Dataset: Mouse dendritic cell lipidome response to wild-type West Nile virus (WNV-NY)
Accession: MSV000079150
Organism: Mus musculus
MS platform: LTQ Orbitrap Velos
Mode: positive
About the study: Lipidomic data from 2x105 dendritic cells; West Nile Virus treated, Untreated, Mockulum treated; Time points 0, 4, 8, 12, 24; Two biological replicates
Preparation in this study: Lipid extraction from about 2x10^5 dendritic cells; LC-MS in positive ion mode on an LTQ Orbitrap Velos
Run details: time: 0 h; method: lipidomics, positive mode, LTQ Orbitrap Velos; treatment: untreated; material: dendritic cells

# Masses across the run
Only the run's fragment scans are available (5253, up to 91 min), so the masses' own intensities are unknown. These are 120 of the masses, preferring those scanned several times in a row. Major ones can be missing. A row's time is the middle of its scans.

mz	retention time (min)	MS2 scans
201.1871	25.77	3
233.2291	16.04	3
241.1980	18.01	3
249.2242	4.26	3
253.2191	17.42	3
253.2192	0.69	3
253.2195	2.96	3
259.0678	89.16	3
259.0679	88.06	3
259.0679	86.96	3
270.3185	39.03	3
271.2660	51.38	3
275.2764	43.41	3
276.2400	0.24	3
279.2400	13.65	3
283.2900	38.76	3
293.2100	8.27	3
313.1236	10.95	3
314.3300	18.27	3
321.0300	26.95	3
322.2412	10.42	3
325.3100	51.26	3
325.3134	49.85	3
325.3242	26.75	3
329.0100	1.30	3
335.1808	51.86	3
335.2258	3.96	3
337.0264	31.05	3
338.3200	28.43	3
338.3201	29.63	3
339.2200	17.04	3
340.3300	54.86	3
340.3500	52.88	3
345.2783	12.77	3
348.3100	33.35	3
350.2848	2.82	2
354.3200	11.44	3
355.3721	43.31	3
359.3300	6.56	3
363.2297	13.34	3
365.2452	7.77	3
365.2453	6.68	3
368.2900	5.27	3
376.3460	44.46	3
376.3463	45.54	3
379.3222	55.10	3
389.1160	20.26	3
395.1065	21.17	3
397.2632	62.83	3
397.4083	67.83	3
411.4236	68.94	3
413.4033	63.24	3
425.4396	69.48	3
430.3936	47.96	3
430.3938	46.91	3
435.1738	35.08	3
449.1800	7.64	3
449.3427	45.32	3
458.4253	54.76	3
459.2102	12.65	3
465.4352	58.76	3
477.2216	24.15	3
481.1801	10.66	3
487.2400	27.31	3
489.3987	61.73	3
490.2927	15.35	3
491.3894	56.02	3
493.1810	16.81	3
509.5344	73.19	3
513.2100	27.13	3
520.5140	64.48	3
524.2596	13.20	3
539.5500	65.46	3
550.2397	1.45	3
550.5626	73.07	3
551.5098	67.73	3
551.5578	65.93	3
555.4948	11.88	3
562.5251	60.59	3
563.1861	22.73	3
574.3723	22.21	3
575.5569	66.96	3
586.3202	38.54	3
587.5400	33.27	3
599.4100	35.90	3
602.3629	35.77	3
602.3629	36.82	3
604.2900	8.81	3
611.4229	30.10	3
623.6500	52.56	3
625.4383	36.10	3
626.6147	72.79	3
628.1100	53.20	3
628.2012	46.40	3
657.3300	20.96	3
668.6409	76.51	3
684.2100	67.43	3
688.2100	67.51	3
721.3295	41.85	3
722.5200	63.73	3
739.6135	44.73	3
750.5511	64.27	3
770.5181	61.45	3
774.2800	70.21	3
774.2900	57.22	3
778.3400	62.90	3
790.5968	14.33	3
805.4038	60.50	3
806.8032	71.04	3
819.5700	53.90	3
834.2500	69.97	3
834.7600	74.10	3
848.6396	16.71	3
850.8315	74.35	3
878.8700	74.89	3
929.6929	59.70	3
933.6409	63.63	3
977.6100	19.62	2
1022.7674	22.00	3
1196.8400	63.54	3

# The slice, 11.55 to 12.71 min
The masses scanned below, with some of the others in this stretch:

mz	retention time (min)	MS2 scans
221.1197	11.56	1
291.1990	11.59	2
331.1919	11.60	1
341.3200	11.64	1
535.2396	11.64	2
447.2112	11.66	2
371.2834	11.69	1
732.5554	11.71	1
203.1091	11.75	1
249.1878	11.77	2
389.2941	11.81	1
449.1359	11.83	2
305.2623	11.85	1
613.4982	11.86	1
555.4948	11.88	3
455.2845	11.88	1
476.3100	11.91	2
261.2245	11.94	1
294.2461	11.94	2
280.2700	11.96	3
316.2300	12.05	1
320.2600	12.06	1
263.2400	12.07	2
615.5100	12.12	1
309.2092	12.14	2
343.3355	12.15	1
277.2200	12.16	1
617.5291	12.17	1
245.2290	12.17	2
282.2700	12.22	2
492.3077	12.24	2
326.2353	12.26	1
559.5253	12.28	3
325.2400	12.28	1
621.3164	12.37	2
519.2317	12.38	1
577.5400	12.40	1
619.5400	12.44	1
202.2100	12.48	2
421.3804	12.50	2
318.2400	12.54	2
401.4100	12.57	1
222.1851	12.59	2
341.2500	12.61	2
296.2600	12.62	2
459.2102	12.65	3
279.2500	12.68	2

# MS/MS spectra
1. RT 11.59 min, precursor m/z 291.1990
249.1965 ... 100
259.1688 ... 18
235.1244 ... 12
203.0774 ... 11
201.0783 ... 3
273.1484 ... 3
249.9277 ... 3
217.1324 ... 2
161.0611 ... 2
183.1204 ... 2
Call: Ion formula C18H27O3+; adduct and structure open. A better scan would help confirm this. Some main peaks are unassigned, so the spectrum may be mixed.

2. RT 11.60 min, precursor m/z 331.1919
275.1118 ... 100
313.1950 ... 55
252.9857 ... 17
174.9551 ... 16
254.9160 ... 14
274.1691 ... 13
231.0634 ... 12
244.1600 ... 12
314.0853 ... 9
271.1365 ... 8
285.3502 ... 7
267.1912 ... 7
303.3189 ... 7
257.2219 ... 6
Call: Tentative composition C18H28NaO4+. This ion alone may not settle the call. Some main peaks are unassigned, so the spectrum may be mixed.

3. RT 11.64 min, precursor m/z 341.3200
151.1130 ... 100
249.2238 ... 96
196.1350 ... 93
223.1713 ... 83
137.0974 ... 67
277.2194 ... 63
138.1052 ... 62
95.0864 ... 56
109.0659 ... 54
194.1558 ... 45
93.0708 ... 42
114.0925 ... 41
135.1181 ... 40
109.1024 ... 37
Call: Ranked ion formulas (unconfirmed): C20H41N2O2+, score 0.10. Low-mass fragments fit 135.1181 C10H15+, 109.1024 C8H13+, 95.0864 C7H11+, 93.0708 C7H9+.

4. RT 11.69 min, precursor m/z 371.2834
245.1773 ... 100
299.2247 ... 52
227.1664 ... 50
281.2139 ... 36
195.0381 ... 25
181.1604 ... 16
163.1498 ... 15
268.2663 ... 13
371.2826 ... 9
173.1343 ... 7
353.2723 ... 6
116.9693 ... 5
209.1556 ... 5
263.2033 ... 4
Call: Ranked ion formulas (unconfirmed): C21H39O5+, score 0.73. The first would be C21H38O5 as [M+H]+. If C21H39O5+: assigned product ions: 299.2247 C17H31O4+, 245.1773 C13H25O4+, 227.1664 C13H23O3+.

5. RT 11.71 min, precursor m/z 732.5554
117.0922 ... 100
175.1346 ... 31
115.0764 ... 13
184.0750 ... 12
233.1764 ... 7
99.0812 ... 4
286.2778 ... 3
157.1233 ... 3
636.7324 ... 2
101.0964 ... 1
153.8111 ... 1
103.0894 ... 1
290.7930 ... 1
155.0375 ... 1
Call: Likely PPG (12), CC(O)COC(C)COC(C)COC(C)COC(C)COC(C)COC(C)COC(C)COC(C)COC(C)COC(C)COC(C)CO (C36H74O13, [M+NH4]+).
Structure candidates for C36H74O13 [M+NH4]+, most likely first:
- PPG (12), CC(O)COC(C)COC(C)COC(C)COC(C)COC(C)COC(C)COC(C)COC(C)COC(C)COC(C)COC(C)CO 0.88
- not listed 0.12

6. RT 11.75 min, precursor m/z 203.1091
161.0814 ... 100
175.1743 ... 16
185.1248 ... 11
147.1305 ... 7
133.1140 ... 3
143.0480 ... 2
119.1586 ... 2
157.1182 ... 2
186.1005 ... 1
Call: Ion formula C13H15O2+; adduct and structure open. A better scan would help confirm this. Some main peaks are unassigned, so the spectrum may be mixed.

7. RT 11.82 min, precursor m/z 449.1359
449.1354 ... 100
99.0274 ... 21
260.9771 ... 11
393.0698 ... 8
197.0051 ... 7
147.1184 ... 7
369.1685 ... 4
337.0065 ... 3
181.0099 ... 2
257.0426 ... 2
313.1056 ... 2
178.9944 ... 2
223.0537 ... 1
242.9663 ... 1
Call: Losses from the precursor: HPO3 to 369.1685. Low-mass fragments fit 147.1184 C11H15+.

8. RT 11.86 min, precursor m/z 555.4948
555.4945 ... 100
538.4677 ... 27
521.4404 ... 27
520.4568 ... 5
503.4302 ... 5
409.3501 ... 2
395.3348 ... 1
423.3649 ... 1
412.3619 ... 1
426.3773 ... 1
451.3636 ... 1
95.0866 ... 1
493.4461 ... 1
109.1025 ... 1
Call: Ranked ion formulas (unconfirmed): C36H63N2O2+, score 0.38. Losses from the precursor: NH3 to 538.4677, H2O + NH3 to 520.4568.

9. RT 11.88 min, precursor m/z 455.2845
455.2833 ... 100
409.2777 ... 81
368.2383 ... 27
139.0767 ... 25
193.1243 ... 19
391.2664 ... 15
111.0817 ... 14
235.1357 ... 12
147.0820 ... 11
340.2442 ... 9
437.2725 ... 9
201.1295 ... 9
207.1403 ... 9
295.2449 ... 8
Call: Peaks explained: 409.2777 C27H37O3+, 193.1243 C12H17O2+, 139.0767 C8H11O2+. Tentative composition C28H39O5+.

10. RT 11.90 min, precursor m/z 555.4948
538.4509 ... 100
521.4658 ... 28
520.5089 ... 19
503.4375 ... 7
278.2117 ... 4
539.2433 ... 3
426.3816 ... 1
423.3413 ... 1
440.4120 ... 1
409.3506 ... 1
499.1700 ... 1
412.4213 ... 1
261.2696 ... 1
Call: Ranked ion formulas (unconfirmed): C36H63N2O2+, score 0.17.

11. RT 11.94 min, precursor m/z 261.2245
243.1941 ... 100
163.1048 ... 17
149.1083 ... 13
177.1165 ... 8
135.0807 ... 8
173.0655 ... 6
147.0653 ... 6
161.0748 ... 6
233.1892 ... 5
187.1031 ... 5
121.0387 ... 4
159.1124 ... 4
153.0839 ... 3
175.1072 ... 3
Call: Tentative composition C18H29O+. A better scan would help confirm this. Some main peaks are unassigned, so the spectrum may be mixed.

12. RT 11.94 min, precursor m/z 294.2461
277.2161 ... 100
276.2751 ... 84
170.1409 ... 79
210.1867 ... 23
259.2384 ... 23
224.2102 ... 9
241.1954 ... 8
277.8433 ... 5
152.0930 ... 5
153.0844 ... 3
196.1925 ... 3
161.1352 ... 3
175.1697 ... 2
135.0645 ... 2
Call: Tentative composition C18H32NO2+. Some main peaks are unassigned, so the spectrum may be mixed.

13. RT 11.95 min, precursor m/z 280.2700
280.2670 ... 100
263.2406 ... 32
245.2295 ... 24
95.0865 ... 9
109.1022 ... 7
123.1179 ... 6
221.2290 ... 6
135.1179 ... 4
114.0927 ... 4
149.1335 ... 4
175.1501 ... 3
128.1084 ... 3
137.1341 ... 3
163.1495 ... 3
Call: No confident match or formula.

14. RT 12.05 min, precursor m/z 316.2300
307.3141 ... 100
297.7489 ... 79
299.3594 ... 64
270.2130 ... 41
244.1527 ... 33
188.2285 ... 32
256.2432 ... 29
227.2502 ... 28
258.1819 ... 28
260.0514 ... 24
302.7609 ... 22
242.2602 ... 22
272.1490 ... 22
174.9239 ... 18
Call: Tentative composition C20H30NO2+.

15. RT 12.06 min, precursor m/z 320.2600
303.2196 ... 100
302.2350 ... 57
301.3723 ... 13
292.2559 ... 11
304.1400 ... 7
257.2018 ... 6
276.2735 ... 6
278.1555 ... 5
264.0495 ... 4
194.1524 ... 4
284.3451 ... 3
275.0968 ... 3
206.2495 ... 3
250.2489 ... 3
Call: Tentative composition C20H34NO2+. A better scan would help confirm this.

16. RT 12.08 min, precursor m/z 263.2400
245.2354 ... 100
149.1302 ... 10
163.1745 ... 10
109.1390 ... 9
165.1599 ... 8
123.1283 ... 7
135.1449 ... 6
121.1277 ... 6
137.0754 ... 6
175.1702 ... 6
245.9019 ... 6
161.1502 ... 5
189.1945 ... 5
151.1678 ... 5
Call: Ion formula C18H31O+; adduct and structure open. A better scan would help confirm this. Some main peaks are unassigned, so the spectrum may be mixed.

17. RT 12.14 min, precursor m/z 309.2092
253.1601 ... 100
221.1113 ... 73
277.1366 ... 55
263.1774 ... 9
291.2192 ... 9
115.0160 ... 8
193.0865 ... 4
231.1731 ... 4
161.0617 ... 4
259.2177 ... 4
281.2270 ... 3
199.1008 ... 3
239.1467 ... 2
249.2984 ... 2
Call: Ion formula C18H29O4+; adduct and structure open. A better scan would help confirm this. Some main peaks are unassigned, so the spectrum may be mixed.

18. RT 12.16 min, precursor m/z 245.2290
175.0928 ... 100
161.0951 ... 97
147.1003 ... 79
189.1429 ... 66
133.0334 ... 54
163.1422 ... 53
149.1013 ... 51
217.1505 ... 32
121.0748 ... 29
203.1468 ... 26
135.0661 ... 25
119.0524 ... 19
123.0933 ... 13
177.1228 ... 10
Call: Ion formula C18H29+; adduct and structure open. A better scan would help confirm this. Some main peaks are unassigned, so the spectrum may be mixed.

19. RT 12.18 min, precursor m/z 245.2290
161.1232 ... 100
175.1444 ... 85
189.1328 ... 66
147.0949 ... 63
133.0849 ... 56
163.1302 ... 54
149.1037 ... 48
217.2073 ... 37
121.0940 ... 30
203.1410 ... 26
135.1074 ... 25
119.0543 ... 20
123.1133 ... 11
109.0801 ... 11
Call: Tentative composition C18H29+. A better scan would help confirm this. Some main peaks are unassigned, so the spectrum may be mixed.

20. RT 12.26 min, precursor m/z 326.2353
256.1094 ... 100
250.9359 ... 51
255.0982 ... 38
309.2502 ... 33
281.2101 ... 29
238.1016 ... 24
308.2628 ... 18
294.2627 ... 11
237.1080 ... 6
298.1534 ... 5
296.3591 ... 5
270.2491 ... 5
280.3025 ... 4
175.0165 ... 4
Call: Tentative composition C18H32NO4+. A better scan would help confirm this. Some main peaks are unassigned, so the spectrum may be mixed.

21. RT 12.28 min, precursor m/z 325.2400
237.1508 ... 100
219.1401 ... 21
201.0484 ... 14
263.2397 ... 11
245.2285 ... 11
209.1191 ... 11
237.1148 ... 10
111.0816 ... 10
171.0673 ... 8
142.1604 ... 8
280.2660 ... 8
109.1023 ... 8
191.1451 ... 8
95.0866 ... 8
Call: Peaks explained: 263.2397 C18H31O+, 245.2285 C18H29+, 237.1508 C14H21O3+, 209.1191 C12H17O3+, 171.0673 C8H11O4+, 111.0816 C7H11O+. Likely formula C19H32O4 ([M+H]+, ion C19H33O4+).

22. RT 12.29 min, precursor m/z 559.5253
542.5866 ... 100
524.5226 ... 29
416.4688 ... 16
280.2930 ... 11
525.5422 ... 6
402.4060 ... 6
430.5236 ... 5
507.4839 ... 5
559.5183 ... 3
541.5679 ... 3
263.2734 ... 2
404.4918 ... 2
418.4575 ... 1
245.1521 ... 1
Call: Tentative composition C36H67N2O2+. A better scan would help confirm this. Some main peaks are unassigned, so the spectrum may be mixed.

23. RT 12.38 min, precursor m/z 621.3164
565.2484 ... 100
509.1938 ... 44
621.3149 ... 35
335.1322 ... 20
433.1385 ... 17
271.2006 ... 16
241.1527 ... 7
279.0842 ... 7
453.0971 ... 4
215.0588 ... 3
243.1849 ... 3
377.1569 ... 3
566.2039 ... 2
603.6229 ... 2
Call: Ion formula C33H51O7P2+; adduct and structure open. A better scan would help confirm this.

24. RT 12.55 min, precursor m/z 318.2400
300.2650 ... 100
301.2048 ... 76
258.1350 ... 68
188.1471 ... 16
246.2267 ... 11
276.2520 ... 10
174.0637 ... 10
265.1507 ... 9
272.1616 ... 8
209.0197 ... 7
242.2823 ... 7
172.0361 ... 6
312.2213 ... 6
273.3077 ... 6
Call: Tentative composition C18H33NNaO2+. This ion alone may not settle the call. Some main peaks are unassigned, so the spectrum may be mixed.

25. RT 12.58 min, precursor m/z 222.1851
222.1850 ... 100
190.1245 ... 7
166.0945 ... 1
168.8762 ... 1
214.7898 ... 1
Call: Tentative composition C12H25NNaO+. This ion alone may not settle the call.

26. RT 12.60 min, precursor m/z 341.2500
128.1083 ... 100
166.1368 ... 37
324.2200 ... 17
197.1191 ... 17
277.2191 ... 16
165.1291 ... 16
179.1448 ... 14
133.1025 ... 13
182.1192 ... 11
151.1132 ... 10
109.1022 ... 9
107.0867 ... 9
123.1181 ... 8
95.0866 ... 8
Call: Low-mass fragments fit 133.1025 C10H13+, 123.1181 C9H15+, 109.1022 C8H13+, 107.0867 C8H11+, 95.0866 C7H11+.

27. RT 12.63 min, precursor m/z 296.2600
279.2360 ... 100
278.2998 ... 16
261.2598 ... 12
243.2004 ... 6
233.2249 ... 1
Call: Tentative composition C18H34NO2+.
Structure candidates for C18H30O2 [M+NH4]+, most likely first:
- 2-methoxy-4-undecylphenol, CCCCCCCCCCCc1ccc(O)c(OC)c1 0.11
- 4-decyl-1,2-dimethoxybenzene, CCCCCCCCCCc1ccc(OC)c(OC)c1 0.03
- not listed 0.86

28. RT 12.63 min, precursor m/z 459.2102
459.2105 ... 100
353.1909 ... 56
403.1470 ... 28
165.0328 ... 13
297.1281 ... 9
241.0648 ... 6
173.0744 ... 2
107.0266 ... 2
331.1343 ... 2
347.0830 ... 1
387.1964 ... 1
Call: Ranked ion formulas (unconfirmed): C22H37O6P2+, score 0.17. Losses from the precursor: C4H8 to 403.1470.

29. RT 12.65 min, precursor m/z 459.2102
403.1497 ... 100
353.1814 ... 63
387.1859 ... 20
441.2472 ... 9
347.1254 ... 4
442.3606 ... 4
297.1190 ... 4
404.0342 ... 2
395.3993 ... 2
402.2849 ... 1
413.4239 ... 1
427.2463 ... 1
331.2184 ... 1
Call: Ranked ion formulas (unconfirmed): C23H31N4O4S+, score 0.12. Losses from the precursor: C4H8 to 403.1497.

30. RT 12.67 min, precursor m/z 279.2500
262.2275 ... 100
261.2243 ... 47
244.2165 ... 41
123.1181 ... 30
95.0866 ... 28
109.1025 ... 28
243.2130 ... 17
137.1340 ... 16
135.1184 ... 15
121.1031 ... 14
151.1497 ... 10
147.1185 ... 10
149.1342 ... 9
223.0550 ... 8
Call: No annotation.

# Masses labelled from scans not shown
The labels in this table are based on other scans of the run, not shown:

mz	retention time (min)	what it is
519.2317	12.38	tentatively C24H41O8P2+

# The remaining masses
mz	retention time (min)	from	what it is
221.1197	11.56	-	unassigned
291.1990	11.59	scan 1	probably C18H27O3+ (the spectrum may be mixed)
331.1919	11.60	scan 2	tentatively C18H28NaO4+ (the spectrum may be mixed)
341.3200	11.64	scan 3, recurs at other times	unassigned (perhaps background, or a peak's tail)
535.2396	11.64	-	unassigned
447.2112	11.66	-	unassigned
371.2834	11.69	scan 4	unassigned
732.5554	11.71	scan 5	likely PPG (12), C36H74O13 [M+NH4]+, usually a lab contaminant
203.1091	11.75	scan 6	probably C13H15O2+ (the spectrum may be mixed)
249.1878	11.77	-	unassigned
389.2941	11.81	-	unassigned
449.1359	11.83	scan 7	unassigned
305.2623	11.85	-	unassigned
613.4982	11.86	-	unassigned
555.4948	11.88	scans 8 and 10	unassigned
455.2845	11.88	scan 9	tentatively C28H39O5+
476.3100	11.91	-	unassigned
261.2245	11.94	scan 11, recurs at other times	tentatively C18H29O+ (the spectrum may be mixed) (perhaps background, or a peak's tail)
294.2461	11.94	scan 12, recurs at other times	tentatively C18H32NO2+ (the spectrum may be mixed) (perhaps background, or a peak's tail)
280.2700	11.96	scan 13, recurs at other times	unassigned (perhaps background, or a peak's tail)
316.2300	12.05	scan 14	tentatively C20H30NO2+
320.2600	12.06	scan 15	tentatively C20H34NO2+
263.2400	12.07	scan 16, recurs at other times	probably C18H31O+ (the spectrum may be mixed) (perhaps background, or a peak's tail)
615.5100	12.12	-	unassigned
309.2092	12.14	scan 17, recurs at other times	probably C18H29O4+ (the spectrum may be mixed) (perhaps background, or a peak's tail)
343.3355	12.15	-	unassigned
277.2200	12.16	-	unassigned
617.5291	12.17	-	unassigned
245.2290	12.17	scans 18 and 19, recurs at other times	probably C18H29+ (the spectrum may be mixed) (perhaps background, or a peak's tail)
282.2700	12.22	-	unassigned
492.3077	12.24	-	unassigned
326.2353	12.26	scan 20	tentatively C18H32NO4+ (the spectrum may be mixed)
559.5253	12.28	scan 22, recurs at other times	tentatively C36H67N2O2+ (the spectrum may be mixed) (perhaps background, or a peak's tail)
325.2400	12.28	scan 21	probably C19H32O4 [M+H]+
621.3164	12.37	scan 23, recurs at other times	probably C33H51O7P2+ (perhaps background, or a peak's tail)
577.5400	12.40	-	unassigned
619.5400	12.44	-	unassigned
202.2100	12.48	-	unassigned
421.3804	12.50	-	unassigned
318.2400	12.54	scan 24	tentatively C18H33NNaO2+ (the spectrum may be mixed)
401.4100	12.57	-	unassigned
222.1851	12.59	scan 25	tentatively C12H25NNaO+
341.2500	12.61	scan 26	unassigned
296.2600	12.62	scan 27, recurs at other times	tentatively C18H34NO2+ (perhaps background, or a peak's tail)
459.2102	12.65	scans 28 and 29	unassigned
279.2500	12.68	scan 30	unassigned